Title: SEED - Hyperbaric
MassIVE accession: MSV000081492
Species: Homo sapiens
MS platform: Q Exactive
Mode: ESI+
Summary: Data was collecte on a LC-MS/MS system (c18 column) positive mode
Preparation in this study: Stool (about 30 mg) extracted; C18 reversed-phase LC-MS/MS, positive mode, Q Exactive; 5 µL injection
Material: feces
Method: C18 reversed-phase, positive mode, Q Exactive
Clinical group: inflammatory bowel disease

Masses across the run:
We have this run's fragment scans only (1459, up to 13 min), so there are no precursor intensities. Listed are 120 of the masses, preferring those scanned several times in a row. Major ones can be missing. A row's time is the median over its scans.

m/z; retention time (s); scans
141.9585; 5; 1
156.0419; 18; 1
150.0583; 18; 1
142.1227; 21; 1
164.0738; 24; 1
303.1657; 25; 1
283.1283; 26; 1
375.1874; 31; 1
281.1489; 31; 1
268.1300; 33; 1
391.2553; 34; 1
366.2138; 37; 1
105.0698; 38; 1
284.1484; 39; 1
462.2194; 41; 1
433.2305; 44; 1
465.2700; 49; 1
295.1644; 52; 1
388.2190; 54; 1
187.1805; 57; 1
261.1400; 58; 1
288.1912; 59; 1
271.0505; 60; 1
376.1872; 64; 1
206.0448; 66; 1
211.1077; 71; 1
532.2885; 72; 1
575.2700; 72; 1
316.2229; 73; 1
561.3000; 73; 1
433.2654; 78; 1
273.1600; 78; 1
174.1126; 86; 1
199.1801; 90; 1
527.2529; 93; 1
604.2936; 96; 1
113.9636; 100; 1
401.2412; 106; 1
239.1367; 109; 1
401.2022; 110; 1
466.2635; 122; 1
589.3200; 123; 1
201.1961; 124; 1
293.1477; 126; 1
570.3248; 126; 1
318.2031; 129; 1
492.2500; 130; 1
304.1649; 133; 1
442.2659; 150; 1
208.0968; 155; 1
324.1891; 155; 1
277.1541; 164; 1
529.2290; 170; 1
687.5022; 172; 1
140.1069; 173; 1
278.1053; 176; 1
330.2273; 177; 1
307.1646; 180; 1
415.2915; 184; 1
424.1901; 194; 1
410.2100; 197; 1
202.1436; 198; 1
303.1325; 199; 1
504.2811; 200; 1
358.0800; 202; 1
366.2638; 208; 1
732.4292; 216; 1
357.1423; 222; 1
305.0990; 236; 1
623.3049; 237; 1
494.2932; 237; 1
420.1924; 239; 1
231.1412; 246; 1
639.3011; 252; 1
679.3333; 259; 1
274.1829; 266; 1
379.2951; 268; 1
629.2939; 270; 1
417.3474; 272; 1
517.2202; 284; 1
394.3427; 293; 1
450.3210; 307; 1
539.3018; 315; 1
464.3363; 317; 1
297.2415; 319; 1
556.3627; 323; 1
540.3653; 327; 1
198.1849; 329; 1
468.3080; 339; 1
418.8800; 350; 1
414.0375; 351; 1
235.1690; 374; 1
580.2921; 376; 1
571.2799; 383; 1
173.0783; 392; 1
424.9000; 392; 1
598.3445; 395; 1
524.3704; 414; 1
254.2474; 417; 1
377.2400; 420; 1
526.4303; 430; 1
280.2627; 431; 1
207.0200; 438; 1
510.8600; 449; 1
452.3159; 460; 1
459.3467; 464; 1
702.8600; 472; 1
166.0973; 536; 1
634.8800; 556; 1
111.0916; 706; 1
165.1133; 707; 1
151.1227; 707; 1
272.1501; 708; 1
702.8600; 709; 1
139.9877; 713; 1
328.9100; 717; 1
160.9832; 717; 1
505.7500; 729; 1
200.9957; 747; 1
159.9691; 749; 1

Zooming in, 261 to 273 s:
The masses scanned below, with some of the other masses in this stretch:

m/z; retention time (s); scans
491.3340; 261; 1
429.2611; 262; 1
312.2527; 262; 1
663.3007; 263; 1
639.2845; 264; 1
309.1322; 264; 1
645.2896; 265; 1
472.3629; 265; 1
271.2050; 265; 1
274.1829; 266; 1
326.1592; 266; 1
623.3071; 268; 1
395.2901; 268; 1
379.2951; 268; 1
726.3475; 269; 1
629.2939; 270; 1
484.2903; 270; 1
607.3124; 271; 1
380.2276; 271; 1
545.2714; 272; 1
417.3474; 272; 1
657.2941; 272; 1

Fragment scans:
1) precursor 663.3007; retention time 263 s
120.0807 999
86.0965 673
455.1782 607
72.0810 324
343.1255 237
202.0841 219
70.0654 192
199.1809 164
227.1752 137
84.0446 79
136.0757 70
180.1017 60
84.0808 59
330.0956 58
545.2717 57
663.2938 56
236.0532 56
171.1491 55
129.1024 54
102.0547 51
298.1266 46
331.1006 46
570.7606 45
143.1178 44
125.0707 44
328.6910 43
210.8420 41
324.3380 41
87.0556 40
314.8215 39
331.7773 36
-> By mass alone: 171.1491 C9H19N2O+, 136.0757 C8H10NO+, 129.1024 C6H13N2O+, 120.0807 C8H10N+, 102.0547 C4H8NO2+, 86.0965 C5H12N+, 84.0808 C5H10N+, 84.0446 C4H6NO+, 72.0810 C4H10N+, 70.0654 C4H8N+. Possible markers: 120.0807 (phenylalanine immonium), 86.0965 (leucine or isoleucine immonium), 70.0654 (proline immonium).

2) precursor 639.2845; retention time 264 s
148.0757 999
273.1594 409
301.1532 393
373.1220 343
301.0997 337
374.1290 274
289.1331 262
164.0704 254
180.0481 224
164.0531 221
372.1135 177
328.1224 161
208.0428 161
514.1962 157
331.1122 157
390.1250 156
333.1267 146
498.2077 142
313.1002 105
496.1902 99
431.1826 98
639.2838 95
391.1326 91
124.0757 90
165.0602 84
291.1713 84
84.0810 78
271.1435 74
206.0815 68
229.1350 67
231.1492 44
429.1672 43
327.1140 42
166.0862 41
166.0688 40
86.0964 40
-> Best ion formula, uncertain: C33H43N4O7S+. Confidence 0.55.
Peaks: 84.0810 = C5H10N+; 86.0964 = C5H12N+; 124.0757 = C7H10NO+; 148.0757 = C9H10NO+; 164.0531 = C9H10NS+; 164.0704 = C9H10NO2+; 166.0688 = C9H12NS+; 166.0862 = C9H12NO2+; 180.0481 = C9H10NOS+; 206.0815 = C11H12NO3+; 208.0428 = C10H10NO2S+; 231.1492 = C14H19N2O+; 273.1594 = C16H21N2O2+; 291.1713 = C16H23N2O3+; 301.0997 = C16H17N2O2S+; 301.1532 = C9H25N4O5S+; 328.1224 = C15H22NO5S+; 372.1135 = C19H20N2O4S+•; 373.1220 = C19H21N2O4S+; 374.1290 = C19H22N2O4S+•; 390.1250 = C19H22N2O5S+•; 391.1326 = C19H23N2O5S+; 496.1902 = C26H30N3O5S+ loss of C7H13NO2; 498.2077 = C28H34O6S+•; 639.2838 = C33H43N4O7S+ (precursor)

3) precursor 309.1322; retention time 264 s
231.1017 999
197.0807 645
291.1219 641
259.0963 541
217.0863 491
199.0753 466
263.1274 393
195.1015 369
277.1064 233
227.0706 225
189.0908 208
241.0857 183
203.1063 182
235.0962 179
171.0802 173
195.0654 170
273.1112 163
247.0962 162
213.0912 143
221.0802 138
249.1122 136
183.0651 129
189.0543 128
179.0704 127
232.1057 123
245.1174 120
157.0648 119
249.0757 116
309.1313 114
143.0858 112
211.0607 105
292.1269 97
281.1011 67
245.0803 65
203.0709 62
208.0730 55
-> Ion C16H21O6+, likely [M+H]+ of C16H20O6; structure open. Confidence 0.96. Class: Prenol lipids.
Peaks: 143.0858 = C11H11+ loss of C5H10O6; 157.0648 = C11H9O+ loss of C5H12O5; 171.0802 = C12H11O+ loss of C4H10O5; 179.0704 = C10H11O3+ loss of C6H10O3; 183.0651 = C9H11O4+ loss of C7H10O2; 189.0543 = C11H9O3+ loss of C5H12O3; 189.0908 = C12H13O2+ loss of C4H8O4; 195.0654 = C10H11O4+ loss of C6H10O2; 195.1015 = C11H15O3+ loss of C5H6O3; 197.0807 = C10H13O4+ loss of C6H8O2; 199.0753 = C13H11O2+; 203.0709 = C12H11O3+ loss of C4H10O3; 203.1063 = C13H15O2+ loss of C3H6O4; 211.0607 = C10H11O5+ loss of C6H10O; 213.0912 = C14H13O2+; 217.0863 = C13H13O3+ loss of C3H8O3; 221.0802 = C12H13O4+ loss of C4H8O2; 227.0706 = C14H11O3+; 231.1017 = C14H15O3+ loss of C2H6O3; 235.0962 = C13H15O4+ loss of C3H6O2; 241.0857 = C15H13O3+; 245.0803 = C14H13O4+; 245.1174 = C15H17O3+ loss of CH2O2 + H2O; 247.0962 = C14H15O4+ loss of C2H6O2; 249.0757 = C13H13O5+ loss of C3H8O; 249.1122 = C14H17O4+ loss of C2H4O2; 259.0963 = C15H15O4+; 263.1274 = C15H19O4+ loss of CH2O2; 273.1112 = C16H17O4+ loss of 2 H2O; 277.1064 = C15H17O5+ loss of CH4O; 281.1011 = C14H17O6+ loss of C2H4; 291.1219 = C16H19O5+ loss of H2O; 309.1313 = C16H21O6+ (precursor)

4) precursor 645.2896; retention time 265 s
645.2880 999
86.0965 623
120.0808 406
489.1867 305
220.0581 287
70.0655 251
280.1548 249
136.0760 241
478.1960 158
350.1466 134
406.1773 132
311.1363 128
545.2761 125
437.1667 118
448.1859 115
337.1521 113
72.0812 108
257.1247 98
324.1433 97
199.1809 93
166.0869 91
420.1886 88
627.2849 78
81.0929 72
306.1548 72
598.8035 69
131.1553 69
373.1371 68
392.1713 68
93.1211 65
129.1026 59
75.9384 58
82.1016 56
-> Ion C33H42N4NaO8+, likely [M+Na]+ of C33H42N4O8; structure open. Confidence 0.89. Class: Tetrapyrroles and derivatives. Another ion of the same compound would help confirm this.
Peaks: 70.0655 = C4H8N+; 72.0812 = C4H10N+; 86.0965 = C5H12N+; 120.0808 = C8H10N+; 129.1026 = C6H13N2O+; 131.1553 = C7H19N2+; 136.0760 = C8H10NO+; 166.0869 = C9H12NO2+; 199.1809 = C11H23N2O+; 220.0581 = C9H11NNaO4+; 257.1247 = C10H17N4O4+; 280.1548 = C15H22NO4+; 306.1548 = C13H24NO7+; 311.1363 = C16H20N2NaO3+; 324.1433 = C16H22NO6+; 337.1521 = C18H22N2NaO3+; 350.1466 = C18H21N3NaO3+; 373.1371 = C17H22N2NaO6+; 392.1713 = C20H26NO7+; 420.1886 = C22H27N3NaO4+; 545.2761 = C31H37N4O5+ loss of C2H5NaO3; 645.2880 = C33H42N4NaO8+ (precursor)

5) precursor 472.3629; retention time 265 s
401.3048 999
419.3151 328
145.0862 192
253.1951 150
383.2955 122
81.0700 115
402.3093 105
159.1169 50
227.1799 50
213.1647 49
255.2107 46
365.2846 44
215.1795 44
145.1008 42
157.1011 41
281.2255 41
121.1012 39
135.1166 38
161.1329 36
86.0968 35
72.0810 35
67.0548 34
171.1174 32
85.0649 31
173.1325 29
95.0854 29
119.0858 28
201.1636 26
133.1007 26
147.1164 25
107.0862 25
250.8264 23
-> Ion C26H50NO6+, likely [M+NH4]+ of C26H46O6; structure open. Confidence 0.87. Class: Steroids and steroid derivatives.
Peaks: 81.0700 = C6H9+; 145.0862 = C7H13O3+; 145.1008 = C11H13+; 157.1011 = C12H13+; 159.1169 = C12H15+; 213.1647 = C16H21+; 215.1795 = C16H23+; 227.1799 = C17H23+; 253.1951 = C19H25+; 255.2107 = C19H27+; 383.2955 = C26H39O2+; 401.3048 = C26H41O3+; 419.3151 = C26H43O4+ loss of 2 H2O + NH3
Structure candidates for C26H46O6 [M+NH4]+, most likely first: 27-Norcholestanehexol, CC(CCC(O)C(O)CO)C1CCC2C3C(O)CC4CC(O)CCC4(C)C3CC(O)C12C 0.44; something else 0.56

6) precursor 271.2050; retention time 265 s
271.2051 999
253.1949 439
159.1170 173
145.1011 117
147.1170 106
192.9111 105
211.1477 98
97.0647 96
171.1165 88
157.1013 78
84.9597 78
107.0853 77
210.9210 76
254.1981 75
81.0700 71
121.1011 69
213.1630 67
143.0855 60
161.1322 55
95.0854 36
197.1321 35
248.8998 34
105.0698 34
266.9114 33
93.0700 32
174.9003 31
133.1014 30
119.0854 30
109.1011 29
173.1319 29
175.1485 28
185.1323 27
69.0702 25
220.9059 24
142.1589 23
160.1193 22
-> Ion formula C19H27O+; adduct and structure open. Confidence 1.00. Class: Steroids and steroid derivatives.
Peaks: 69.0702 = C5H9+; 81.0700 = C6H9+ loss of C13H18O; 93.0700 = C7H9+ loss of C12H18O; 95.0854 = C7H11+ loss of C12H16O; 97.0647 = C6H9O+ loss of C13H18; 105.0698 = C8H9+ loss of C11H18O; 107.0853 = C8H11+ loss of C11H16O; 109.1011 = C8H13+ loss of C11H14O; 119.0854 = C9H11+ loss of C10H16O; 121.1011 = C9H13+ loss of C10H14O; 133.1014 = C10H13+ loss of C9H14O; 143.0855 = C11H11+ loss of C8H16O; 145.1011 = C11H13+ loss of C8H14O; 147.1170 = C11H15+ loss of C8H12O; 157.1013 = C12H13+ loss of C7H14O; 159.1170 = C12H15+ loss of C7H12O; 161.1322 = C12H17+ loss of C7H10O; 171.1165 = C13H15+ loss of C6H12O; 173.1319 = C13H17+ loss of C6H10O; 175.1485 = C13H19+ loss of C6H8O; 185.1323 = C14H17+ loss of C5H10O; 197.1321 = C15H17+ loss of C4H10O; 211.1477 = C16H19+ loss of C3H8O; 213.1630 = C16H21+ loss of C3H6O; 253.1949 = C19H25+ loss of H2O; 271.2051 = C19H27O+ (precursor)

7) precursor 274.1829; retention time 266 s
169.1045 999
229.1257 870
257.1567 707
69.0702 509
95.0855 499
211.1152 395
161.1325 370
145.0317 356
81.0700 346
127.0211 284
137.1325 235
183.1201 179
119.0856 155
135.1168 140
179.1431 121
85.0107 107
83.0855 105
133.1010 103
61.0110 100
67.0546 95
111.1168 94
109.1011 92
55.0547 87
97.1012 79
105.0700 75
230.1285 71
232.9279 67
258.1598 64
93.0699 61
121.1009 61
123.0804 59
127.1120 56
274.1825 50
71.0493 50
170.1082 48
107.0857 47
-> Ion formula C14H28NO2S+; adduct and structure open. Confidence 0.93.
Peaks: 55.0547 = C4H7+; 61.0110 = C2H5S+; 67.0546 = C5H7+; 69.0702 = C5H9+; 71.0493 = C4H7O+; 81.0700 = C6H9+ loss of C8H19NO2S; 83.0855 = C6H11+ loss of C8H17NO2S; 85.0107 = C4H5S+ loss of C10H23NO2; 93.0699 = C7H9+; 95.0855 = C7H11+ loss of C7H17NO2S; 97.1012 = C7H13+ loss of C7H15NO2S; 105.0700 = C8H9+; 107.0857 = C8H11+; 109.1011 = C8H13+ loss of C6H15NO2S; 111.1168 = C8H15+ loss of C6H13NO2S; 119.0856 = C9H11+; 121.1009 = C9H13+; 123.0804 = C8H11O+; 127.0211 = C6H7OS+; 127.1120 = C8H15O+ loss of C6H13NOS; 133.1010 = C10H13+; 135.1168 = C10H15+; 137.1325 = C10H17+ loss of C4H11NO2S; 145.0317 = C6H9O2S+ loss of C8H19N; 161.1325 = C12H17+; 169.1045 = C10H17S+ loss of C4H11NO2; 179.1431 = C12H19O+; 183.1201 = C11H19S+ loss of C3H9NO2; 211.1152 = C12H19OS+; 229.1257 = C12H21O2S+ loss of C2H7N; 257.1567 = C14H25O2S+ loss of NH3; 274.1825 = C14H28NO2S+ (precursor)

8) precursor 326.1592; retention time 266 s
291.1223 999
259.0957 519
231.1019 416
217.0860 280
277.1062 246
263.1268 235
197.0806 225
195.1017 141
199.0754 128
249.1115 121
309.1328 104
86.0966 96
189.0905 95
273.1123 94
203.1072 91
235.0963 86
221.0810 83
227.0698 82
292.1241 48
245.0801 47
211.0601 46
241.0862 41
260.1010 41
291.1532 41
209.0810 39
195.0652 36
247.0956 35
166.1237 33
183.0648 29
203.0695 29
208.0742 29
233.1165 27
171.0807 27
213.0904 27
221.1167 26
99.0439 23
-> Appears at about the same time as scan 3, and together they fit one molecule, C16H20O6, as [M+H]+ there and [M+NH4]+ here. That would make the ion C16H24NO6+.
Peaks: 189.0905 = C12H13O2+ loss of C4H11NO4; 195.1017 = C11H15O3+ loss of C5H9NO3; 197.0806 = C10H13O4+ loss of C6H11NO2; 199.0754 = C13H11O2+; 203.1072 = C13H15O2+ loss of C3H9NO4; 211.0601 = C10H11O5+ loss of C6H13NO; 217.0860 = C13H13O3+; 221.0810 = C12H13O4+ loss of C4H11NO2; 227.0698 = C14H11O3+; 231.1019 = C14H15O3+; 235.0963 = C13H15O4+ loss of C3H9NO2; 241.0862 = C15H13O3+; 245.0801 = C14H13O4+; 249.1115 = C14H17O4+ loss of C2H7NO2; 259.0957 = C15H15O4+; 263.1268 = C15H19O4+ loss of CH5NO2; 273.1123 = C16H17O4+ loss of 2 H2O + NH3; 277.1062 = C15H17O5+; 291.1223 = C16H19O5+ loss of H2O + NH3; 309.1328 = C16H21O6+ loss of NH3

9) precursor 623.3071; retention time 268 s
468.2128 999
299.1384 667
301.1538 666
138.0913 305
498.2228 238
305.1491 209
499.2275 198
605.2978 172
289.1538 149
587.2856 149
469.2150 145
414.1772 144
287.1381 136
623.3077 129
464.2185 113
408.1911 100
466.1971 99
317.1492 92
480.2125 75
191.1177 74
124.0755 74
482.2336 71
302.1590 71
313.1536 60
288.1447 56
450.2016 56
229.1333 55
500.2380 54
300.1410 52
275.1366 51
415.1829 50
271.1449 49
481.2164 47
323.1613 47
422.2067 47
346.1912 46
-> Appears at about the same time as scan 4, and together they fit one molecule, C33H42N4O8, as [M+Na]+ there and [M+H]+ here. That would make the ion C33H43N4O8+.
Peaks: 124.0755 = C7H10NO+; 138.0913 = C8H12NO+; 191.1177 = C11H15N2O+; 229.1333 = C14H17N2O+; 271.1449 = C16H19N2O2+; 287.1381 = C16H19N2O3+; 288.1447 = C13H22NO6+; 289.1538 = C16H21N2O3+; 299.1384 = C17H19N2O3+; 301.1538 = C17H21N2O3+; 305.1491 = C16H21N2O4+; 313.1536 = C18H21N2O3+; 317.1492 = C17H21N2O4+; 323.1613 = C16H23N2O5+; 346.1912 = C22H24N3O+; 408.1911 = C23H26N3O4+; 414.1772 = C22H26N2O6+•; 422.2067 = C24H28N3O4+; 450.2016 = C25H28N3O5+ loss of C8H15NO3; 464.2185 = C26H30N3O5+ loss of C7H13NO3; 466.1971 = C25H28N3O6+ loss of C8H15NO2; 468.2128 = C25H30N3O6+ loss of C8H13NO2; 480.2125 = C26H30N3O6+ loss of C7H13NO2; 482.2336 = C31H32NO4+; 498.2228 = C26H32N3O7+ loss of C7H11NO; 500.2380 = C26H34N3O7+ loss of C7H9NO; 587.2856 = C33H39N4O6+ loss of 2 H2O; 605.2978 = C33H41N4O7+ loss of H2O; 623.3077 = C33H43N4O8+ (precursor)

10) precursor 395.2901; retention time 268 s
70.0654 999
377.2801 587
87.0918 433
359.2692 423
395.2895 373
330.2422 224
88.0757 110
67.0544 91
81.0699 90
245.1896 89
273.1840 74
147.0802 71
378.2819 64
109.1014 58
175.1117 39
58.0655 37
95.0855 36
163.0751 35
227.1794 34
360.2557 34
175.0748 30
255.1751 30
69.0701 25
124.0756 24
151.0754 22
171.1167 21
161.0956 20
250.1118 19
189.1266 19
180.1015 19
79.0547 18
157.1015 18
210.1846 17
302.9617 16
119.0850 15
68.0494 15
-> Ion C22H39N2O4+, likely [M+H]+ of C22H38N2O4; structure open. Confidence 0.84.
Peaks: 67.0544 = C5H7+; 70.0654 = C4H8N+; 81.0699 = C6H9+; 87.0918 = C4H11N2+; 88.0757 = C4H10NO+; 109.1014 = C8H13+; 147.0802 = C10H11O+; 245.1896 = C17H25O+ loss of C5H14N2O3; 330.2422 = C21H32NO2+; 359.2692 = C22H35N2O2+ loss of 2 H2O; 377.2801 = C22H37N2O3+ loss of H2O; 395.2895 = C22H39N2O4+ (precursor)

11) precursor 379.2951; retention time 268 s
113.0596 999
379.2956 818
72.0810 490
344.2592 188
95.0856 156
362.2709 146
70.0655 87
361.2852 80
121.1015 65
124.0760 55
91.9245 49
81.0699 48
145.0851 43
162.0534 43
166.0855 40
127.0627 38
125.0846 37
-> Ion C22H39N2O3+, likely [M+H]+ of C22H38N2O3; structure open. This scan alone may not settle the call. Confidence 0.78.
Peaks: 70.0655 = C4H8N+; 72.0810 = C4H10N+; 81.0699 = C6H9+; 95.0856 = C7H11+; 113.0596 = C6H9O2+; 121.1015 = C9H13+; 124.0760 = C7H10NO+; 145.0851 = C7H13O3+; 166.0855 = C9H12NO2+; 344.2592 = C22H34NO2+ loss of H2O + NH3; 361.2852 = C22H37N2O2+ loss of H2O; 379.2956 = C22H39N2O3+ (precursor)

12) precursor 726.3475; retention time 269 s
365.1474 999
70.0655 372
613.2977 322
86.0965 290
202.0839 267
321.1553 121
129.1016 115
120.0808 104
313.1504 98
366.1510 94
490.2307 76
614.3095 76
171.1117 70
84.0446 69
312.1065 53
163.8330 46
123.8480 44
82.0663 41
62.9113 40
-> By mass alone: 120.0808 C8H10N+, 86.0965 C5H12N+, 84.0446 C4H6NO+, 70.0655 C4H8N+. Possible markers: 86.0965 (leucine or isoleucine immonium), 70.0655 (proline immonium).

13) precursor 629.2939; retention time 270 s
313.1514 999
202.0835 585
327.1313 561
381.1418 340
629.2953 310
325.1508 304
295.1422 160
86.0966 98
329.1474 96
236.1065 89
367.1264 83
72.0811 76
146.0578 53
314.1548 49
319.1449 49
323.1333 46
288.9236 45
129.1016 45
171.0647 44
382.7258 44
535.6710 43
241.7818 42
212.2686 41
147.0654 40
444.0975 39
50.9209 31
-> Ion C33H42N4NaO7+, likely [M+Na]+ of C33H42N4O7; structure open. Confidence 0.77. Class: Tetrapyrroles and derivatives.
Peaks: 72.0811 = C4H10N+; 86.0966 = C5H12N+; 129.1016 = C6H13N2O+; 146.0578 = C7H9NNaO+; 202.0835 = C10H13NNaO2+; 236.1065 = C16H14NO+; 295.1422 = C16H20N2NaO2+; 323.1333 = C12H20N4NaO5+; 325.1508 = C14H21N4O5+; 327.1313 = C16H20N2NaO4+; 329.1474 = C16H22N2NaO4+; 367.1264 = C18H20N2NaO5+; 629.2953 = C33H42N4NaO7+ (precursor)

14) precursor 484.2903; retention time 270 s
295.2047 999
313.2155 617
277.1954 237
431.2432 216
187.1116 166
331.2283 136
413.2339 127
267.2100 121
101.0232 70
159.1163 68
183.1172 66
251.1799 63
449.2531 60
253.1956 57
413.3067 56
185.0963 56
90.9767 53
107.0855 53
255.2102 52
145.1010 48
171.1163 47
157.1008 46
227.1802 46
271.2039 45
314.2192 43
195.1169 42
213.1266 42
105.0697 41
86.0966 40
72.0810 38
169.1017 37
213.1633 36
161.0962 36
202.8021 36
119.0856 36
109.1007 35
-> Ion C25H42NO8+, likely [M+NH4]+ of C25H38O8; structure open. Much of the strong signal is not assigned to this ion.

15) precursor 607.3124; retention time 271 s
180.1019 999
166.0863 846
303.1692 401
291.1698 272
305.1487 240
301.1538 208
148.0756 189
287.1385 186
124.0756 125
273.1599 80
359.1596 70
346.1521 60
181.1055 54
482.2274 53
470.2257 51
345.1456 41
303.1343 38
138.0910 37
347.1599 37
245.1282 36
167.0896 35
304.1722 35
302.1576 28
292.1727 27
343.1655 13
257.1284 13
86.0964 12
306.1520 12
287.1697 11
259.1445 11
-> Appears at about the same time as scan 13, and together they fit one molecule, C33H42N4O7, as [M+Na]+ there and [M+H]+ here. That would make the ion C33H43N4O7+.
Peaks: 124.0756 = C7H10NO+; 148.0756 = C9H10NO+; 166.0863 = C9H12NO2+; 180.1019 = C10H14NO2+; 273.1599 = C16H21N2O2+; 287.1385 = C16H19N2O3+; 291.1698 = C16H23N2O3+; 301.1538 = C17H21N2O3+; 303.1692 = C17H23N2O3+; 305.1487 = C16H21N2O4+; 345.1456 = C18H21N2O5+; 359.1596 = C19H23N2O5+; 482.2274 = C26H32N3O6+ loss of C7H11NO

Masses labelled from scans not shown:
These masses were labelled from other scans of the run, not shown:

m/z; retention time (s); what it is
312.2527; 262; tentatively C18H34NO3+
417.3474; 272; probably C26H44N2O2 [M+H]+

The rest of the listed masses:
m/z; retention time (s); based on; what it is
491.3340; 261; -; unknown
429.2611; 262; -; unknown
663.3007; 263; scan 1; unknown
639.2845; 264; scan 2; tentatively C33H43N4O7S+
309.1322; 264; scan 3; probably C16H20O6 [M+H]+
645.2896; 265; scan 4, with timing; probably [M+Na]+ of the molecule that gives 623.3071 (C33H42N4O8)
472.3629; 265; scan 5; probably C26H46O6 [M+NH4]+
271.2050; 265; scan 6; C19H27O+
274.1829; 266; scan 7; C14H28NO2S+
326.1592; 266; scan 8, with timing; probably [M+NH4]+ of the molecule that gives 309.1322 (C16H20O6)
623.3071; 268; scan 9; probably C33H42N4O8 [M+H]+
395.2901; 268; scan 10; probably C22H38N2O4 [M+H]+
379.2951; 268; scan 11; probably C22H38N2O3 [M+H]+
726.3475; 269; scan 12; unknown
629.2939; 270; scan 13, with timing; probably [M+Na]+ of the molecule that gives 607.3124 (C33H42N4O7)
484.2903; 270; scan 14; probably C25H38O8 [M+NH4]+ (the spectrum may be mixed)
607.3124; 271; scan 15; probably C33H42N4O7 [M+H]+
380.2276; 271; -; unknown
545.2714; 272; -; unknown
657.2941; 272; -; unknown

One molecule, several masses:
- At 264 s, 2 masses probably come from one molecule, C16H20O6: 309.1322 [M+H]+ and 326.1592 [M+NH4]+.
- At 268 s, 2 masses probably come from one molecule, C33H42N4O8: 623.3071 [M+H]+ and 645.2896 [M+Na]+.
- At 271 s, 2 masses probably come from one molecule, C33H42N4O7: 607.3124 [M+H]+ and 629.2939 [M+Na]+.